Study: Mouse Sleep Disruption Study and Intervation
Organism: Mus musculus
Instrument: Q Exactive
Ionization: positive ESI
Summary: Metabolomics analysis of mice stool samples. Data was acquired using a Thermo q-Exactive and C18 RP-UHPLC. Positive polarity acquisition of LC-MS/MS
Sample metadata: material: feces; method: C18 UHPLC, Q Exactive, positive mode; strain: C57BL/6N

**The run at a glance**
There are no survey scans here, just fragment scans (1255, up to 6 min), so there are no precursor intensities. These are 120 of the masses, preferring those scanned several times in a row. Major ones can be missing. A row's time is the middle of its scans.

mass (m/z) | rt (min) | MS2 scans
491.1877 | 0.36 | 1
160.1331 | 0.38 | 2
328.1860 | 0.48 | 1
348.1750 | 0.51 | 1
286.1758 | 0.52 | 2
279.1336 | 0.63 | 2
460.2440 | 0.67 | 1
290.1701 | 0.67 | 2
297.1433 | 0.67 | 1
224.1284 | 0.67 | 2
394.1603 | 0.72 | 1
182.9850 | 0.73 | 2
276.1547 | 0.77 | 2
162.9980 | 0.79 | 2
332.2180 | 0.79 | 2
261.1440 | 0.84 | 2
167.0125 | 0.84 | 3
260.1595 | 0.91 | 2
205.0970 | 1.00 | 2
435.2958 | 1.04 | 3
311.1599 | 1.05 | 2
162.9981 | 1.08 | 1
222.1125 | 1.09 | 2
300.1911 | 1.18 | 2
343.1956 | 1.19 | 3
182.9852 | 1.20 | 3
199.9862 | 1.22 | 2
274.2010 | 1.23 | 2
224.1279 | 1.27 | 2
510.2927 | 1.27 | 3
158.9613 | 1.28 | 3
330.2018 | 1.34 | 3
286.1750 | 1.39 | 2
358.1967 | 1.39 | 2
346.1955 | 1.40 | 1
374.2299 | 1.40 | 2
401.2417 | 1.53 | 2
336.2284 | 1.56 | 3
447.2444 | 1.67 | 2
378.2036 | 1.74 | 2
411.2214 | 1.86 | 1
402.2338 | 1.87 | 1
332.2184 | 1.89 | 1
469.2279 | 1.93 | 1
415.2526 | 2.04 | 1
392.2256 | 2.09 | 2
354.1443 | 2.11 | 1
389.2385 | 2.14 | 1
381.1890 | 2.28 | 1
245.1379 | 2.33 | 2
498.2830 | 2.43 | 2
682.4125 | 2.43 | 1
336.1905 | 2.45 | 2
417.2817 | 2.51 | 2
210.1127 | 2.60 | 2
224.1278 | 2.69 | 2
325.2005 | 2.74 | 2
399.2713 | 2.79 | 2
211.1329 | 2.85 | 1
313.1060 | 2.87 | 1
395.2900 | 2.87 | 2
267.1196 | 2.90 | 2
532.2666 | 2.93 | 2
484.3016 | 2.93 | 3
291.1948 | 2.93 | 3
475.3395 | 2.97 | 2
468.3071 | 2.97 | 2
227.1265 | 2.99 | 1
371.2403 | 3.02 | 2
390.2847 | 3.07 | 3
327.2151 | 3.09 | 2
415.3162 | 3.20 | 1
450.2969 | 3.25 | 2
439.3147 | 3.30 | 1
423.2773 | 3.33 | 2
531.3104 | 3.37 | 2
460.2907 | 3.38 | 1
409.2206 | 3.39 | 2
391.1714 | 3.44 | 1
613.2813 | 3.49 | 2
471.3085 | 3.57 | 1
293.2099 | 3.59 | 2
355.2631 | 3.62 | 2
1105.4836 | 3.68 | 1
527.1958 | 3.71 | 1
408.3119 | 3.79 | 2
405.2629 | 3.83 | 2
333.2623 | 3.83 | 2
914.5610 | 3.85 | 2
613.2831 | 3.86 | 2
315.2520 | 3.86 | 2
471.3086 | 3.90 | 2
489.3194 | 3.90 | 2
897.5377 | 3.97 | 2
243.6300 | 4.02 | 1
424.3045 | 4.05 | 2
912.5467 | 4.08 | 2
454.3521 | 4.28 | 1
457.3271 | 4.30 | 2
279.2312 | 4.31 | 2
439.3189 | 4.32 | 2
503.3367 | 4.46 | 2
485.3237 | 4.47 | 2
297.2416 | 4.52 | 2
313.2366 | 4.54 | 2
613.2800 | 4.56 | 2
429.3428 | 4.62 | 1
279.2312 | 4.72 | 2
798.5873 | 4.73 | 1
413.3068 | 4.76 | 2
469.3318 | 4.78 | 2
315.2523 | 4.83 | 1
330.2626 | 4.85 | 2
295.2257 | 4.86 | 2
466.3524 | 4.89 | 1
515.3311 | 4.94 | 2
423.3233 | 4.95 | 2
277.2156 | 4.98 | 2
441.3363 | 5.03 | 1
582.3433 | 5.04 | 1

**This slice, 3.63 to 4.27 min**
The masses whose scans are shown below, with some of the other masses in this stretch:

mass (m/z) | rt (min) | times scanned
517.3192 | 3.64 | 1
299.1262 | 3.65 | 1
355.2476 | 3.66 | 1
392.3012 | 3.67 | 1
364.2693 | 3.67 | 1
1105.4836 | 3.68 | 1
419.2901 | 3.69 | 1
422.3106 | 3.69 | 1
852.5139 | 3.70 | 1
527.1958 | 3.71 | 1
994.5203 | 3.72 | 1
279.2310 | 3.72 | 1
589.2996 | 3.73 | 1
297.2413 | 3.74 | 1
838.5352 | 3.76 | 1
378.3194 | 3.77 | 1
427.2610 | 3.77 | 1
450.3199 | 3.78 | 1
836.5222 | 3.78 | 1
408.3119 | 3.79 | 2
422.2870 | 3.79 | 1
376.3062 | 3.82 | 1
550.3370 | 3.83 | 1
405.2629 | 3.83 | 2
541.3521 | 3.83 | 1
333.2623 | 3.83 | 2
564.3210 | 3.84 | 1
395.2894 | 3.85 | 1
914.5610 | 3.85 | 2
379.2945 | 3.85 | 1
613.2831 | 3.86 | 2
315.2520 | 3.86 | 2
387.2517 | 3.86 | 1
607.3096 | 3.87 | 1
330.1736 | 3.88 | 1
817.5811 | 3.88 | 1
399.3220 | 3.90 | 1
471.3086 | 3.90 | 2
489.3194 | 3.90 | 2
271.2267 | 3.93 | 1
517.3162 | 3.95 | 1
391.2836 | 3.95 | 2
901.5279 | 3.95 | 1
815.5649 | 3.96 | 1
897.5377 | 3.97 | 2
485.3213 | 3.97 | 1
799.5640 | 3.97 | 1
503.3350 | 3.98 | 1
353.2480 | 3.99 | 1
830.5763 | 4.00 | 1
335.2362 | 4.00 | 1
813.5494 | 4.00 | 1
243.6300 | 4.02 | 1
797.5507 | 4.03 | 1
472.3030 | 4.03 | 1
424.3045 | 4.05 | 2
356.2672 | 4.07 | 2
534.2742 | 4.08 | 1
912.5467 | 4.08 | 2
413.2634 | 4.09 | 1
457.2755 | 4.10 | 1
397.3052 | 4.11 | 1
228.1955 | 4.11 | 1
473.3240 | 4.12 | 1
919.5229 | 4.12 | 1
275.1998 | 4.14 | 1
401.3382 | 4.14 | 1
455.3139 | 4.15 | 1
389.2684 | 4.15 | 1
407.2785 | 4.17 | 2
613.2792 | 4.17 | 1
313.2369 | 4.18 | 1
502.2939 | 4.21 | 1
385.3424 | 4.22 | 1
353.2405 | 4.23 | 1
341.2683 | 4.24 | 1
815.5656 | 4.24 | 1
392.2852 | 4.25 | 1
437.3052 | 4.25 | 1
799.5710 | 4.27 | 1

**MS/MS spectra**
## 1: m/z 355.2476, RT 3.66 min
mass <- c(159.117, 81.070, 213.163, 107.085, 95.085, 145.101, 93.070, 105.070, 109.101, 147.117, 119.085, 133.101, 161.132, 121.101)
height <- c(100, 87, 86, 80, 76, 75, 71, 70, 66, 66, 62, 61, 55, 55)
Tentative composition C20H35O5+.
Peaks:
81.070 C6H9+
93.070 C7H9+
95.085 C7H11+
105.070 C8H9+
107.085 C8H11+
109.101 C8H13+
119.085 C9H11+
133.101 C10H13+
145.101 C11H13+
147.117 C11H15+
159.117 C12H15+
161.132 C12H17+ (C8H18O5 lost)

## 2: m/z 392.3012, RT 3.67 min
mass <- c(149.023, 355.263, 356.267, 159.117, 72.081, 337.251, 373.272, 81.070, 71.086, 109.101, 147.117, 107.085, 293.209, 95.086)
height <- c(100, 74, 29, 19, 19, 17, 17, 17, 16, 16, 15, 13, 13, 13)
Tentative composition C20H42NO6+. This ion alone may not settle the call.

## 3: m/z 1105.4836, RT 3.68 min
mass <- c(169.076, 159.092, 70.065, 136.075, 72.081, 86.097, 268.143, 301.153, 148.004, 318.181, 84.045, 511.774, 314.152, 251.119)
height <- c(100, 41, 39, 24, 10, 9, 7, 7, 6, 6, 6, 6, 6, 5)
Fragments with one fitting formula: 159.092 C10H11N2+, 86.097 C5H12N+, 84.045 C4H6NO+, 72.081 C4H10N+, 70.065 C4H8N+. Commonly read as 159.092 (tryptophan immonium), 70.065 (proline immonium), though other structures fit.

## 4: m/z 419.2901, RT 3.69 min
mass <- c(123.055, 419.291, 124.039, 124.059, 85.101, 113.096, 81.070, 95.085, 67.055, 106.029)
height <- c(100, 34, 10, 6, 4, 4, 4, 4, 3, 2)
Formula candidates: C24H39N2O4+ 0.63. Assuming C24H39N2O4+: assigned ions: 124.039 C6H6NO2+, 123.055 C6H7N2O+, 113.096 C7H13O+, 85.101 C6H13+, 81.070 C6H9+.

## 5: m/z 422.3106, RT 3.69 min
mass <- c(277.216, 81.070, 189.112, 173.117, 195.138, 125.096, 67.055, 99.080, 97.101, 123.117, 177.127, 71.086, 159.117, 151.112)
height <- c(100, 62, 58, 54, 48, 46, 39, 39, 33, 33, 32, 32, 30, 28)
Likely the lipid MG 18:1;O3 (C21H40O7, [M+NH4]+).
Peaks:
67.055 C5H7+
71.086 C5H11+
81.070 C6H9+
97.101 C7H13+
99.080 C6H11O+
123.117 C9H15+
125.096 C8H13O+
151.112 C10H15O+
159.117 C12H15+
173.117 C9H17O3+
177.127 C12H17O+
189.112 C9H17O4+
195.138 C12H19O2+
277.216 C18H29O2+

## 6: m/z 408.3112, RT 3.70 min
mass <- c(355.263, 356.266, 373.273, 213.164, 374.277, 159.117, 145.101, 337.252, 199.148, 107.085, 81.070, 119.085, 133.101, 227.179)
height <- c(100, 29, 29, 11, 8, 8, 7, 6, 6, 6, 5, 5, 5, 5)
[M+NH4]+ of C24H38O4; a weak lead is 7alpha-hydroxy-3-oxo-5beta-cholan-24-oate, CC(CCC(=O)O)C1CCC2C3C(O)CC4CC(=O)CCC4(C)C3CCC12C or something close to it. Likely class: Steroids and steroid derivatives.
Peaks:
81.070 C6H9+
107.085 C8H11+
119.085 C9H11+
133.101 C10H13+
145.101 C11H13+
159.117 C12H15+
199.148 C15H19+
213.164 C16H21+
337.252 C24H33O+
355.263 C24H35O2+ (2 H2O + NH3 lost)
373.273 C24H37O3+ (H2O + NH3 lost)

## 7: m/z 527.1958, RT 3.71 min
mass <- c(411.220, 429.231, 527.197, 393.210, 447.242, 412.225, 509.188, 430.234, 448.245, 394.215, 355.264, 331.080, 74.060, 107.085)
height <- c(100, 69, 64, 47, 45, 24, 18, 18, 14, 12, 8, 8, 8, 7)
Mass differences fit SO3 to 447.242. Fragments with one fitting formula: 107.085 C8H11+, 74.060 C3H8NO+.

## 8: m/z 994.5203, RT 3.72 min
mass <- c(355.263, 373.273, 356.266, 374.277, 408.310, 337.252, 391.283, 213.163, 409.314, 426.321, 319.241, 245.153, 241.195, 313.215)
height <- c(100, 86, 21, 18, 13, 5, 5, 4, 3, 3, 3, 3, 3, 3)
Tentative composition C48H84NO16S2+. This ion alone may not settle the call.
Peaks:
337.252 C24H33O+
355.263 C24H35O2+
373.273 C24H37O3+
391.283 C24H39O4+
408.310 C24H42NO4+

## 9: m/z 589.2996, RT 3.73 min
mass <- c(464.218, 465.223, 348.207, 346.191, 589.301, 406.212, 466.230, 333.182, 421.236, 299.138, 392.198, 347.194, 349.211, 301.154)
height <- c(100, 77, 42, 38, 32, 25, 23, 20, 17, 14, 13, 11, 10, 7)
Likely formula C33H40N4O6 ([M+H]+, ion C33H41N4O6+). Likely class: Tetrapyrroles and derivatives.
Peaks:
299.138 C17H19N2O3+
301.154 C17H21N2O3+
333.182 C18H25N2O4+
346.191 C22H24N3O+
348.207 C22H26N3O+
392.198 C23H26N3O3+ (C10H15NO3 lost)
406.212 C24H28N3O3+ (C9H13NO3 lost)
464.218 C26H30N3O5+ (C7H11NO lost)
465.223 C26H31N3O5+•
589.301 precursor
Possible structures for C33H40N4O6 [M+H]+ (probability):
CC=C1C(=CC2=NC(=Cc3[nH]c(CC4NC(=O)C(CC)=C4C)c(C)c3CCC(=O)O)C(CCC(=O)O)=C2C)NC(=O)C1C (in silico): 0.10
something else: 0.90

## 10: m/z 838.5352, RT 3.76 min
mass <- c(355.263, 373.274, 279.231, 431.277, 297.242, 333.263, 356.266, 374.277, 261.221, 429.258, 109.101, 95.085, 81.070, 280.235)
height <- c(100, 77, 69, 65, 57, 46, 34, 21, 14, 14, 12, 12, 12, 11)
Fragments with one fitting formula: 109.101 C8H13+, 95.085 C7H11+, 81.070 C6H9+.

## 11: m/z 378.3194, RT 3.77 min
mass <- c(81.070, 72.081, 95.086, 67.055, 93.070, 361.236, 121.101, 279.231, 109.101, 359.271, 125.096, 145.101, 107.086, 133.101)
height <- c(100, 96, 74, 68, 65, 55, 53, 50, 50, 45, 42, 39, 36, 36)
Tentative composition C20H44NO5+. A better scan would help confirm this.
Peaks:
67.055 C5H7+
81.070 C6H9+
93.070 C7H9+
95.086 C7H11+
107.086 C8H11+
109.101 C8H13+
125.096 C8H13O+
133.101 C10H13+
145.101 C11H13+
279.231 C18H31O2+

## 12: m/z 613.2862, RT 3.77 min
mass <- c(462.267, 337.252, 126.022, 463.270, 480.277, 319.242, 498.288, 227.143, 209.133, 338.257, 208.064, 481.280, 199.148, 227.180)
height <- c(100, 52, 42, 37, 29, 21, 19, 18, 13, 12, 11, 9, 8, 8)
[M+NH4]+ of C26H45NO10S2; a weak lead is 3-Sulfocholyltaurine, CC(CCC(=O)NCCS(=O)(=O)O)C1CCC2C3C(O)CC4CC(OS(=O)(=O)O)CCC4(C)C3CC(O)C12C or something close to it. Likely class: Steroids and steroid derivatives.
Peaks:
126.022 C2H8NO3S+
199.148 C15H19+
208.064 C7H14NO4S+
227.143 C16H19O+
227.180 C17H23+
462.267 C22H40NO9+ (C4H9NOS2 lost)
Possible structures for C26H45NO10S2 [M+NH4]+ (probability):
3-Sulfocholyltaurine, CC(CCC(=O)NCCS(=O)(=O)O)C1CCC2C3C(O)CC4CC(OS(=O)(=O)O)CCC4(C)C3CC(O)C12C: 0.24
CC(CCC(=O)NCCS(=O)(=O)O)C1CCC2C3C(OS(=O)(=O)O)CC4CC(O)CCC4(C)C3CC(O)C12C: 0.14
CC(CCC(=O)NCCS(=O)(=O)O)C1CCC2C3C(O)CC4CC(O)CCC4(C)C3CC(OS(=O)(=O)O)C12C (in silico): 0.03
something else: 0.59

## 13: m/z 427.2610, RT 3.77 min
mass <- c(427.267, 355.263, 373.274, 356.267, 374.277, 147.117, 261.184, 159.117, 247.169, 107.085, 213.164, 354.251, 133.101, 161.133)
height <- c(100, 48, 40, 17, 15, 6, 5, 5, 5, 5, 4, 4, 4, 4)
Fragments with one fitting formula: 161.133 C12H17+, 159.117 C12H15+, 147.117 C11H15+, 133.101 C10H13+, 107.085 C8H11+.

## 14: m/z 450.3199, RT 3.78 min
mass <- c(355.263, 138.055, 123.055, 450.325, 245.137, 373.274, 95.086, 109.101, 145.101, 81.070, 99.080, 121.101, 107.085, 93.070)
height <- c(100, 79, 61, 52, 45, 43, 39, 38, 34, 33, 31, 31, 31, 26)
Fragments with one fitting formula: 145.101 C11H13+, 109.101 C8H13+, 107.085 C8H11+, 95.086 C7H11+, 93.070 C7H9+, 81.070 C6H9+.

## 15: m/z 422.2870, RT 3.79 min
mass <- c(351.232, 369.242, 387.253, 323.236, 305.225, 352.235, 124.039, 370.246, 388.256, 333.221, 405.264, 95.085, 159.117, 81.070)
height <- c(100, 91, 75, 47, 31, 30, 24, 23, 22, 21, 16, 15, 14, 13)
The ion is C24H40NO5+. Likely class: Steroids and steroid derivatives.
Peaks:
81.070 C6H9+
95.085 C7H11+
159.117 C12H15+
305.225 C23H29+
323.236 C23H31O+
333.221 C24H29O+
351.232 C24H31O2+
369.242 C24H33O3+ (2 H2O + NH3 lost)
387.253 C24H35O4+ (H2O + NH3 lost)
405.264 C24H37O5+ (NH3 lost)

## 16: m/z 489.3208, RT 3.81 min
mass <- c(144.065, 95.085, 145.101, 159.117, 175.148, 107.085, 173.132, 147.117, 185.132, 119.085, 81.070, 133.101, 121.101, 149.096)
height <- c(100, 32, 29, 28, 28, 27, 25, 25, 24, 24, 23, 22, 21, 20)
Tentative composition C29H45O6+.
Peaks:
81.070 C6H9+
95.085 C7H11+
107.085 C8H11+
119.085 C9H11+
133.101 C10H13+
145.101 C11H13+
147.117 C11H15+
149.096 C10H13O+
159.117 C12H15+
173.132 C13H17+
175.148 C13H19+
185.132 C14H17+

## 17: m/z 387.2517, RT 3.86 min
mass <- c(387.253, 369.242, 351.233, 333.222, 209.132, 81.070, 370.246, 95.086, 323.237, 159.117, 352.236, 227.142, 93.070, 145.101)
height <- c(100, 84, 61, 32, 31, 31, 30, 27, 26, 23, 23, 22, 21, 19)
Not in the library, but it fragments like 3a,7k-chenodeoxy-cholic-acid (CC(CCC(=O)O)C1CCC2C3C(=O)CC4CC(O)CCC4(C)C3CCC12C) offset by -4.0313 = -H4. Ion C24H35O4+, neutral C24H34O4. The formula is firmer than the structure.
Peaks:
81.070 C6H9+
93.070 C7H9+
95.086 C7H11+
145.101 C11H13+
159.117 C12H15+
209.132 C16H17+ (C8H18O4 lost)
227.142 C16H19O+ (C8H16O3 lost)
333.222 C24H29O+ (3 H2O lost)
351.233 C24H31O2+ (2 H2O lost)
369.242 C24H33O3+ (H2O lost)
387.253 precursor

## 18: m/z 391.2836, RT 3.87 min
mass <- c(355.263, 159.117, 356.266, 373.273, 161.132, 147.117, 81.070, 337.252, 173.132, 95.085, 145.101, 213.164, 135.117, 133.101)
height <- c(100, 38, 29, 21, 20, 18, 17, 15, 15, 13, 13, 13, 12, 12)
Likely cholic acid, CC(CCC(=O)O)C1CCC2C3C(O)CC4CC(O)CCC4(C)C3CC(O)C12C or a close isomer (C24H40O5, [M+H-H2O]+). Likely class: Steroids and steroid derivatives.
Peaks:
81.070 C6H9+
95.085 C7H11+
133.101 C10H13+
135.117 C10H15+
145.101 C11H13+
147.117 C11H15+
159.117 C12H15+
161.132 C12H17+
173.132 C13H17+
213.164 C16H21+ (C8H18O4 lost)
337.252 C24H33O+ (3 H2O lost)
355.263 C24H35O2+ (2 H2O lost)
373.273 C24H37O3+ (H2O lost)
Possible structures (probability):
cholic acid, CC(CCC(=O)O)C1CCC2C3C(O)CC4CC(O)CCC4(C)C3CC(O)C12C as [M+H-H2O]+: 0.35
CC(CCC(=O)O)C1CCC2C3CCC4CC(O)CCC4(C)C34OC4CC12C as [M+H]+: 0.04
3beta-Hydroxy-11-oxo-5beta-cholan-24-oic Acid, CC(CCC(=O)O)C1CCC2C3CCC4CC(O)CCC4(C)C3C(=O)CC12C as [M+H]+: 0.04
CC(CCC(=O)O)C1CCC2C3C(O)CC4CC(O)CCC4(C)C3C(O)CC12C as [M+H-H2O]+: 0.04
3alpha,12alpha,15alpha-Trihydroxy-5beta-cholan-24-oic Acid, CC(CCC(=O)O)C1CC(O)C2C3CCC4CC(O)CCC4(C)C3CC(O)C12C as [M+H-H2O]+: 0.04
something else: 0.49

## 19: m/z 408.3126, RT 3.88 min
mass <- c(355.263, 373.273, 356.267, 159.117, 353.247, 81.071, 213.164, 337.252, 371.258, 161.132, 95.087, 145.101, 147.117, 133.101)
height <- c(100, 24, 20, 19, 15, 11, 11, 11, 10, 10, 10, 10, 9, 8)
Tentative composition C24H42NO4+. A better scan would help confirm this.
Peaks:
133.101 C10H13+
145.101 C11H13+
147.117 C11H15+
159.117 C12H15+
161.132 C12H17+
213.164 C16H21+
337.252 C24H33O+
355.263 C24H35O2+ (2 H2O + NH3 lost)
373.273 C24H37O3+ (H2O + NH3 lost)
Possible structures for C24H38O4 [M+NH4]+ (probability):
Apocholic acid, CC(CCC(=O)O)C1CCC2=C3CCC4CC(O)CCC4(C)C3CC(O)C21C: 0.25
7alpha-hydroxy-3-oxo-5beta-cholan-24-oate, CC(CCC(=O)O)C1CCC2C3C(O)CC4CC(=O)CCC4(C)C3CCC12C: 0.08
something else: 0.67

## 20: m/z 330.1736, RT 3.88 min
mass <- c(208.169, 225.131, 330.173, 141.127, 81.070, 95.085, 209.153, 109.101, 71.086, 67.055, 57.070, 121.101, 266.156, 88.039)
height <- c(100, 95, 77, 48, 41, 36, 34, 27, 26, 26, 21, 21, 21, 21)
The ion is C16H28NO4S+. Likely class: Carboxylic acids and derivatives.
Peaks:
57.070 C4H9+
67.055 C5H7+
71.086 C5H11+
81.070 C6H9+
88.039 C3H6NO2+
95.085 C7H11+
109.101 C8H13+
141.127 C9H17O+ (C7H11NO3S lost)
208.169 C13H22NO+ (C3H6O3S lost)
209.153 C13H21O2+ (C3H7NO2S lost)
225.131 C13H21OS+ (C3H7NO3 lost)
266.156 C15H24NOS+ (CH2O2 + H2O lost)
330.173 precursor

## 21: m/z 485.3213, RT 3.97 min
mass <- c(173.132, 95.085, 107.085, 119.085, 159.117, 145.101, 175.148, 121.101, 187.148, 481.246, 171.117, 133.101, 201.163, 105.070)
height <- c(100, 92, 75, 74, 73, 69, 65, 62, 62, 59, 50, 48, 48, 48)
The ion is C30H45O5+. Likely class: Prenol lipids.
Peaks:
95.085 C7H11+
105.070 C8H9+
107.085 C8H11+
119.085 C9H11+
133.101 C10H13+
145.101 C11H13+
159.117 C12H15+
171.117 C13H15+
173.132 C13H17+
175.148 C13H19+
187.148 C14H19+
201.163 C15H21+

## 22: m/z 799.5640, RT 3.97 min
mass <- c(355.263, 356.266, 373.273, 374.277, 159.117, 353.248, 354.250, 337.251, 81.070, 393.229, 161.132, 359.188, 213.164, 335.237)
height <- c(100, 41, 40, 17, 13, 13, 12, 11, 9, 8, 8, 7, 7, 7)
Fragments with one fitting formula: 161.132 C12H17+, 159.117 C12H15+, 81.070 C6H9+.

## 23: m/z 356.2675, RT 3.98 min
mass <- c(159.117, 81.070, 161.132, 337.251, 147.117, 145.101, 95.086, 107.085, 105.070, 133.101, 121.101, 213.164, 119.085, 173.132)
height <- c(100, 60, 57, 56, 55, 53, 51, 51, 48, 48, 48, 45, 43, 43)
Likely formula C24H38O4 ([M+H-2H2O]+, ion C24H35O2+). Likely class: Steroids and steroid derivatives. The selected precursor is its M+1 isotope peak.

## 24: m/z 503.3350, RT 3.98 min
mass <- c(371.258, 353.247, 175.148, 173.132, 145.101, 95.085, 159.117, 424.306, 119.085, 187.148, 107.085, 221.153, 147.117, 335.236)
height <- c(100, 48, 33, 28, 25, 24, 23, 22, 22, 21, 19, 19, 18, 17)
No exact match. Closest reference: alisol F, CC1CC(C(O)C(C)(C)O)OC2CC3(C)C(=C12)CC(O)C1C2(C)CCC(=O)C(C)(C)C2CCC13C ([M+H-H2O]+ 471.3469), shifted by +31.9898 (+O2). Ion formula C30H47O6+. The link is tentative.
Peaks:
95.085 C7H11+
107.085 C8H11+
119.085 C9H11+
145.101 C11H13+
147.117 C11H15+
159.117 C12H15+
173.132 C13H17+
175.148 C13H19+
187.148 C14H19+
221.153 C14H21O2+
353.247 C24H33O2+ (C6H14O4 lost)
371.258 C24H35O3+ (C6H12O3 lost)

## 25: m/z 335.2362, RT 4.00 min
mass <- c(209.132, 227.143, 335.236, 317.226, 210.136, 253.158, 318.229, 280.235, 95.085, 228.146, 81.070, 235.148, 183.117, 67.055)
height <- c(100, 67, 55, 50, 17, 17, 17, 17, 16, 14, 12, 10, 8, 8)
Tentative composition C24H31O+.
Peaks:
67.055 C5H7+
81.070 C6H9+
95.085 C7H11+
183.117 C14H15+ (C10H16O lost)
209.132 C16H17+ (C8H14O lost)
227.143 C16H19O+ (C8H12 lost)
235.148 C18H19+ (C6H12O lost)
253.158 C18H21O+ (C6H10 lost)
317.226 C24H29+ (H2O lost)
335.236 precursor

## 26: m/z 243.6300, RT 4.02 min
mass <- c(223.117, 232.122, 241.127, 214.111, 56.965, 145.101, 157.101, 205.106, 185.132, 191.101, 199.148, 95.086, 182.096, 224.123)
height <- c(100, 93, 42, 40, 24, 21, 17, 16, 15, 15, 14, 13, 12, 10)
Unknown.

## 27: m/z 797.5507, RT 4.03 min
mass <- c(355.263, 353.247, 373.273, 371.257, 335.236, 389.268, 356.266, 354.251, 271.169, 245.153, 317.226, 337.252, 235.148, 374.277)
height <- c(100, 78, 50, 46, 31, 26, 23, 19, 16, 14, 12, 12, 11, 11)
No annotation.

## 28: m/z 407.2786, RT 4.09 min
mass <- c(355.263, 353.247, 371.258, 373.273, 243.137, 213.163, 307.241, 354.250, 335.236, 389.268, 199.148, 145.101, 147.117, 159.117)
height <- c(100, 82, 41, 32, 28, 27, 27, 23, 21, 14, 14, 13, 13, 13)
The ion is C24H39O5+. Likely class: Steroids and steroid derivatives.
Peaks:
145.101 C11H13+
147.117 C11H15+
159.117 C12H15+
199.148 C15H19+
213.163 C16H21+ (C8H18O5 lost)
307.241 C23H31+
335.236 C24H31O+
353.247 C24H33O2+ (3 H2O lost)
371.258 C24H35O3+ (2 H2O lost)
389.268 C24H37O4+ (H2O lost)

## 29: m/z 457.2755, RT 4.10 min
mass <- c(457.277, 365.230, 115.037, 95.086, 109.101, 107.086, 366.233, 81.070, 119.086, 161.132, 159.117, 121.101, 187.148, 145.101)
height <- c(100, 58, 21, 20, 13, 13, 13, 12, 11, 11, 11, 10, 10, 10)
Fragments with one fitting formula: 161.132 C12H17+, 159.117 C12H15+, 145.101 C11H13+, 119.086 C9H11+, 109.101 C8H13+, 107.086 C8H11+, 95.086 C7H11+, 81.070 C6H9+.

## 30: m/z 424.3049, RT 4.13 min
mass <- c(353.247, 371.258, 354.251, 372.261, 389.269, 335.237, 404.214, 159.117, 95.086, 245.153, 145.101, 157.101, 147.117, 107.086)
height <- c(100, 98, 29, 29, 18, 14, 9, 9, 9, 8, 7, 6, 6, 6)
Likely 3-Dehydrocholic acid, CC(CCC(=O)O)C1CCC2C3C(O)CC4CC(=O)CCC4(C)C3CC(O)C12C or a close isomer (C24H38O5, [M+NH4]+). Likely class: Steroids and steroid derivatives.
Peaks:
95.086 C7H11+
107.086 C8H11+
145.101 C11H13+
147.117 C11H15+
157.101 C12H13+
159.117 C12H15+
335.237 C24H31O+
353.247 C24H33O2+
371.258 C24H35O3+ (2 H2O + NH3 lost)
389.269 C24H37O4+ (H2O + NH3 lost)
Possible structures for C24H38O5 [M+NH4]+ (probability):
3-Dehydrocholic acid, CC(CCC(=O)O)C1CCC2C3C(O)CC4CC(=O)CCC4(C)C3CC(O)C12C: 0.38
something else: 0.62

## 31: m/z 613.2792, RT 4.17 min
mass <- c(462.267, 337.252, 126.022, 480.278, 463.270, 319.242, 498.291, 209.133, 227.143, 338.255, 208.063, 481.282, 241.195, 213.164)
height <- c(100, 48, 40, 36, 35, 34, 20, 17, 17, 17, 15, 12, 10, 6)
[M+NH4]+ of C26H45NO10S2; a weak lead is 3-Sulfocholyltaurine, CC(CCC(=O)NCCS(=O)(=O)O)C1CCC2C3C(O)CC4CC(OS(=O)(=O)O)CCC4(C)C3CC(O)C12C or something close to it. Likely class: Steroids and steroid derivatives.
Peaks:
126.022 C2H8NO3S+
208.063 C7H14NO4S+
213.164 C16H21+
227.143 C16H19O+
241.195 C18H25+
498.291 C23H48NO6S2+ (C3HNO4 lost)
Possible structures for C26H45NO10S2 [M+NH4]+ (probability):
3-Sulfocholyltaurine, CC(CCC(=O)NCCS(=O)(=O)O)C1CCC2C3C(O)CC4CC(OS(=O)(=O)O)CCC4(C)C3CC(O)C12C: 0.24
CC(CCC(=O)NCCS(=O)(=O)O)C1CCC2C3C(OS(=O)(=O)O)CC4CC(O)CCC4(C)C3CC(O)C12C: 0.14
CC(CCC(=O)NCCS(=O)(=O)O)C1CCC2C3C(O)CC4CC(O)CCC4(C)C3CC(OS(=O)(=O)O)C12C (in silico): 0.03
something else: 0.59

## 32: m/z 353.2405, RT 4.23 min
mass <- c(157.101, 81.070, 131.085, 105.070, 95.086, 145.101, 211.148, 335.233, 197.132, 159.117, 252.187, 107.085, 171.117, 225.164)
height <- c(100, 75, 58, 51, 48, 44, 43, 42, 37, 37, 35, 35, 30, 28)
Fragments with one fitting formula: 145.101 C11H13+, 131.085 C10H11+, 107.085 C8H11+, 105.070 C8H9+, 95.086 C7H11+, 81.070 C6H9+.

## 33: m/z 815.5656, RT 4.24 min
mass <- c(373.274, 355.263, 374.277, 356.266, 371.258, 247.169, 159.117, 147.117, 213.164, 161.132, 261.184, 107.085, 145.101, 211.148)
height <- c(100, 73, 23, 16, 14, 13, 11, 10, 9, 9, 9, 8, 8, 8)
Fragments with one fitting formula: 161.132 C12H17+, 159.117 C12H15+, 147.117 C11H15+, 145.101 C11H13+, 107.085 C8H11+.

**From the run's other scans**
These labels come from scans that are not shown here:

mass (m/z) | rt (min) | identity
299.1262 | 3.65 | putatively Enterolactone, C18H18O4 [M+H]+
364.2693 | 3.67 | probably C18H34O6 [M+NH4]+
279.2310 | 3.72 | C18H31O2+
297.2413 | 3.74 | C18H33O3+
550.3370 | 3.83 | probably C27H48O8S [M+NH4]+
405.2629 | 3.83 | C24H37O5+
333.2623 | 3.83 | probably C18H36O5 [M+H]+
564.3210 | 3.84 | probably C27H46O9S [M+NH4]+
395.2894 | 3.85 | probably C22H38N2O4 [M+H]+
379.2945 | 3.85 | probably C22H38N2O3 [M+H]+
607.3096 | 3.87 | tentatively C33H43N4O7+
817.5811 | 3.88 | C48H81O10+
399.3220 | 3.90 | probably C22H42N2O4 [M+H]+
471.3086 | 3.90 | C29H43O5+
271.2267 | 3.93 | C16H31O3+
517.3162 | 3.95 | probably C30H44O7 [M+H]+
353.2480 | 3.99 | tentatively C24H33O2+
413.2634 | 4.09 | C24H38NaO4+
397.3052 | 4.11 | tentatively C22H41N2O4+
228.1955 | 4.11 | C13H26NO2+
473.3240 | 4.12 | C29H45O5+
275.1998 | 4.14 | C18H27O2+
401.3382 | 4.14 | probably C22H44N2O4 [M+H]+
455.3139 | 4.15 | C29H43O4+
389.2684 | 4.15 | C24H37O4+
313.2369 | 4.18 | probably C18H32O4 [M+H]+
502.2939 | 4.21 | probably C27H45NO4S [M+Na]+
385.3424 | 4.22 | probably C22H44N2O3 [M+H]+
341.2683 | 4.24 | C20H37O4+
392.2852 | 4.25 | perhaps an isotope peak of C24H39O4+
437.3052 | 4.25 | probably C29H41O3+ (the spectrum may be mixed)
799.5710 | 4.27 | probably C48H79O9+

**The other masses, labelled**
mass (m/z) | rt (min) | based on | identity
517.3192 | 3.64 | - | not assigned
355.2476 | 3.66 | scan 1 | tentatively C20H35O5+
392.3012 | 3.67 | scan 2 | tentatively C20H42NO6+
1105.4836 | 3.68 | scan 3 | not assigned
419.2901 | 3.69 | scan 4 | not assigned
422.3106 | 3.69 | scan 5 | likely MG 18:1;O3, C21H40O7 [M+NH4]+
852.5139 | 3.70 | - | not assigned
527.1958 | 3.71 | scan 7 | not assigned
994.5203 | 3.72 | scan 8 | tentatively C48H84NO16S2+
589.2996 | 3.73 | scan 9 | probably C33H40N4O6 [M+H]+
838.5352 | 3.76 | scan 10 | not assigned
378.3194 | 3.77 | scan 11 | tentatively C20H44NO5+
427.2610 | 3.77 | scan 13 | not assigned
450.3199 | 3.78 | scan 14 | not assigned
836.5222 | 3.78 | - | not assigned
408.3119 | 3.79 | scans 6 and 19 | tentatively 7alpha-hydroxy-3-oxo-5beta-cholan-24-oate or an isomer, C24H38O4 [M+NH4]+
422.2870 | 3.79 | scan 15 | C24H40NO5+
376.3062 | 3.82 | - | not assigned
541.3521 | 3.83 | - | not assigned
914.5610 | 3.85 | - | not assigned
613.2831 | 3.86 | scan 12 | tentatively 3-Sulfocholyltaurine or an isomer, C26H45NO10S2 [M+NH4]+
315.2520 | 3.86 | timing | probably [M+H-H2O]+ of the molecule that gives 333.2623 (C18H36O5)
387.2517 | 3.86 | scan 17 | C24H35O4+
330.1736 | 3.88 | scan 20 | C16H28NO4S+
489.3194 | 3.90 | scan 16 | tentatively C29H45O6+
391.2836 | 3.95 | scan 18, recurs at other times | likely cholic acid or an isomer, C24H40O5 [M+H-H2O]+ (perhaps background, or a peak's tail)
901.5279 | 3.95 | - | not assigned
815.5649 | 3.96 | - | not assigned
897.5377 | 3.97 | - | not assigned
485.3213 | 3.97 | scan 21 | C30H45O5+
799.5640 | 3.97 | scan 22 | not assigned
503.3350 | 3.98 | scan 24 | C30H47O6+
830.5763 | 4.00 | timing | probably [2M+NH4]+ of the molecule that gives 424.3045 (likely 3-Dehydrocholic acid or an isomer)
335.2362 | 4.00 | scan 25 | tentatively C24H31O+
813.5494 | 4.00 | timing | probably [2M+H]+ of the molecule that gives 424.3045 (likely 3-Dehydrocholic acid or an isomer)
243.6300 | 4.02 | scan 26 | not assigned
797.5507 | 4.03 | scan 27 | not assigned
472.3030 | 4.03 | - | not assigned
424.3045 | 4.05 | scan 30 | likely 3-Dehydrocholic acid or an isomer, C24H38O5 [M+NH4]+
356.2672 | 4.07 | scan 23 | perhaps an isotope peak of C24H35O2+
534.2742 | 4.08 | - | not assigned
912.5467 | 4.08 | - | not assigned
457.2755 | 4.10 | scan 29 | not assigned
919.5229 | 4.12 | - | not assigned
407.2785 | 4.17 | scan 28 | C24H39O5+
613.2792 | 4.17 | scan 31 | tentatively 3-Sulfocholyltaurine or an isomer, C26H45NO10S2 [M+NH4]+
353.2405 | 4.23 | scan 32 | not assigned
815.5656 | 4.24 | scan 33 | not assigned

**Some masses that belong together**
- At 3.83 min, 2 masses probably come from one molecule, C18H36O5: 333.2623 [M+H]+ and 315.2520 [M+H-H2O]+.
- At 4.05 min, 3 masses probably come from one molecule, likely 3-Dehydrocholic acid or an isomer (C24H38O5): 424.3045 [M+NH4]+, 813.5494 [2M+H]+ and 830.5763 [2M+NH4]+.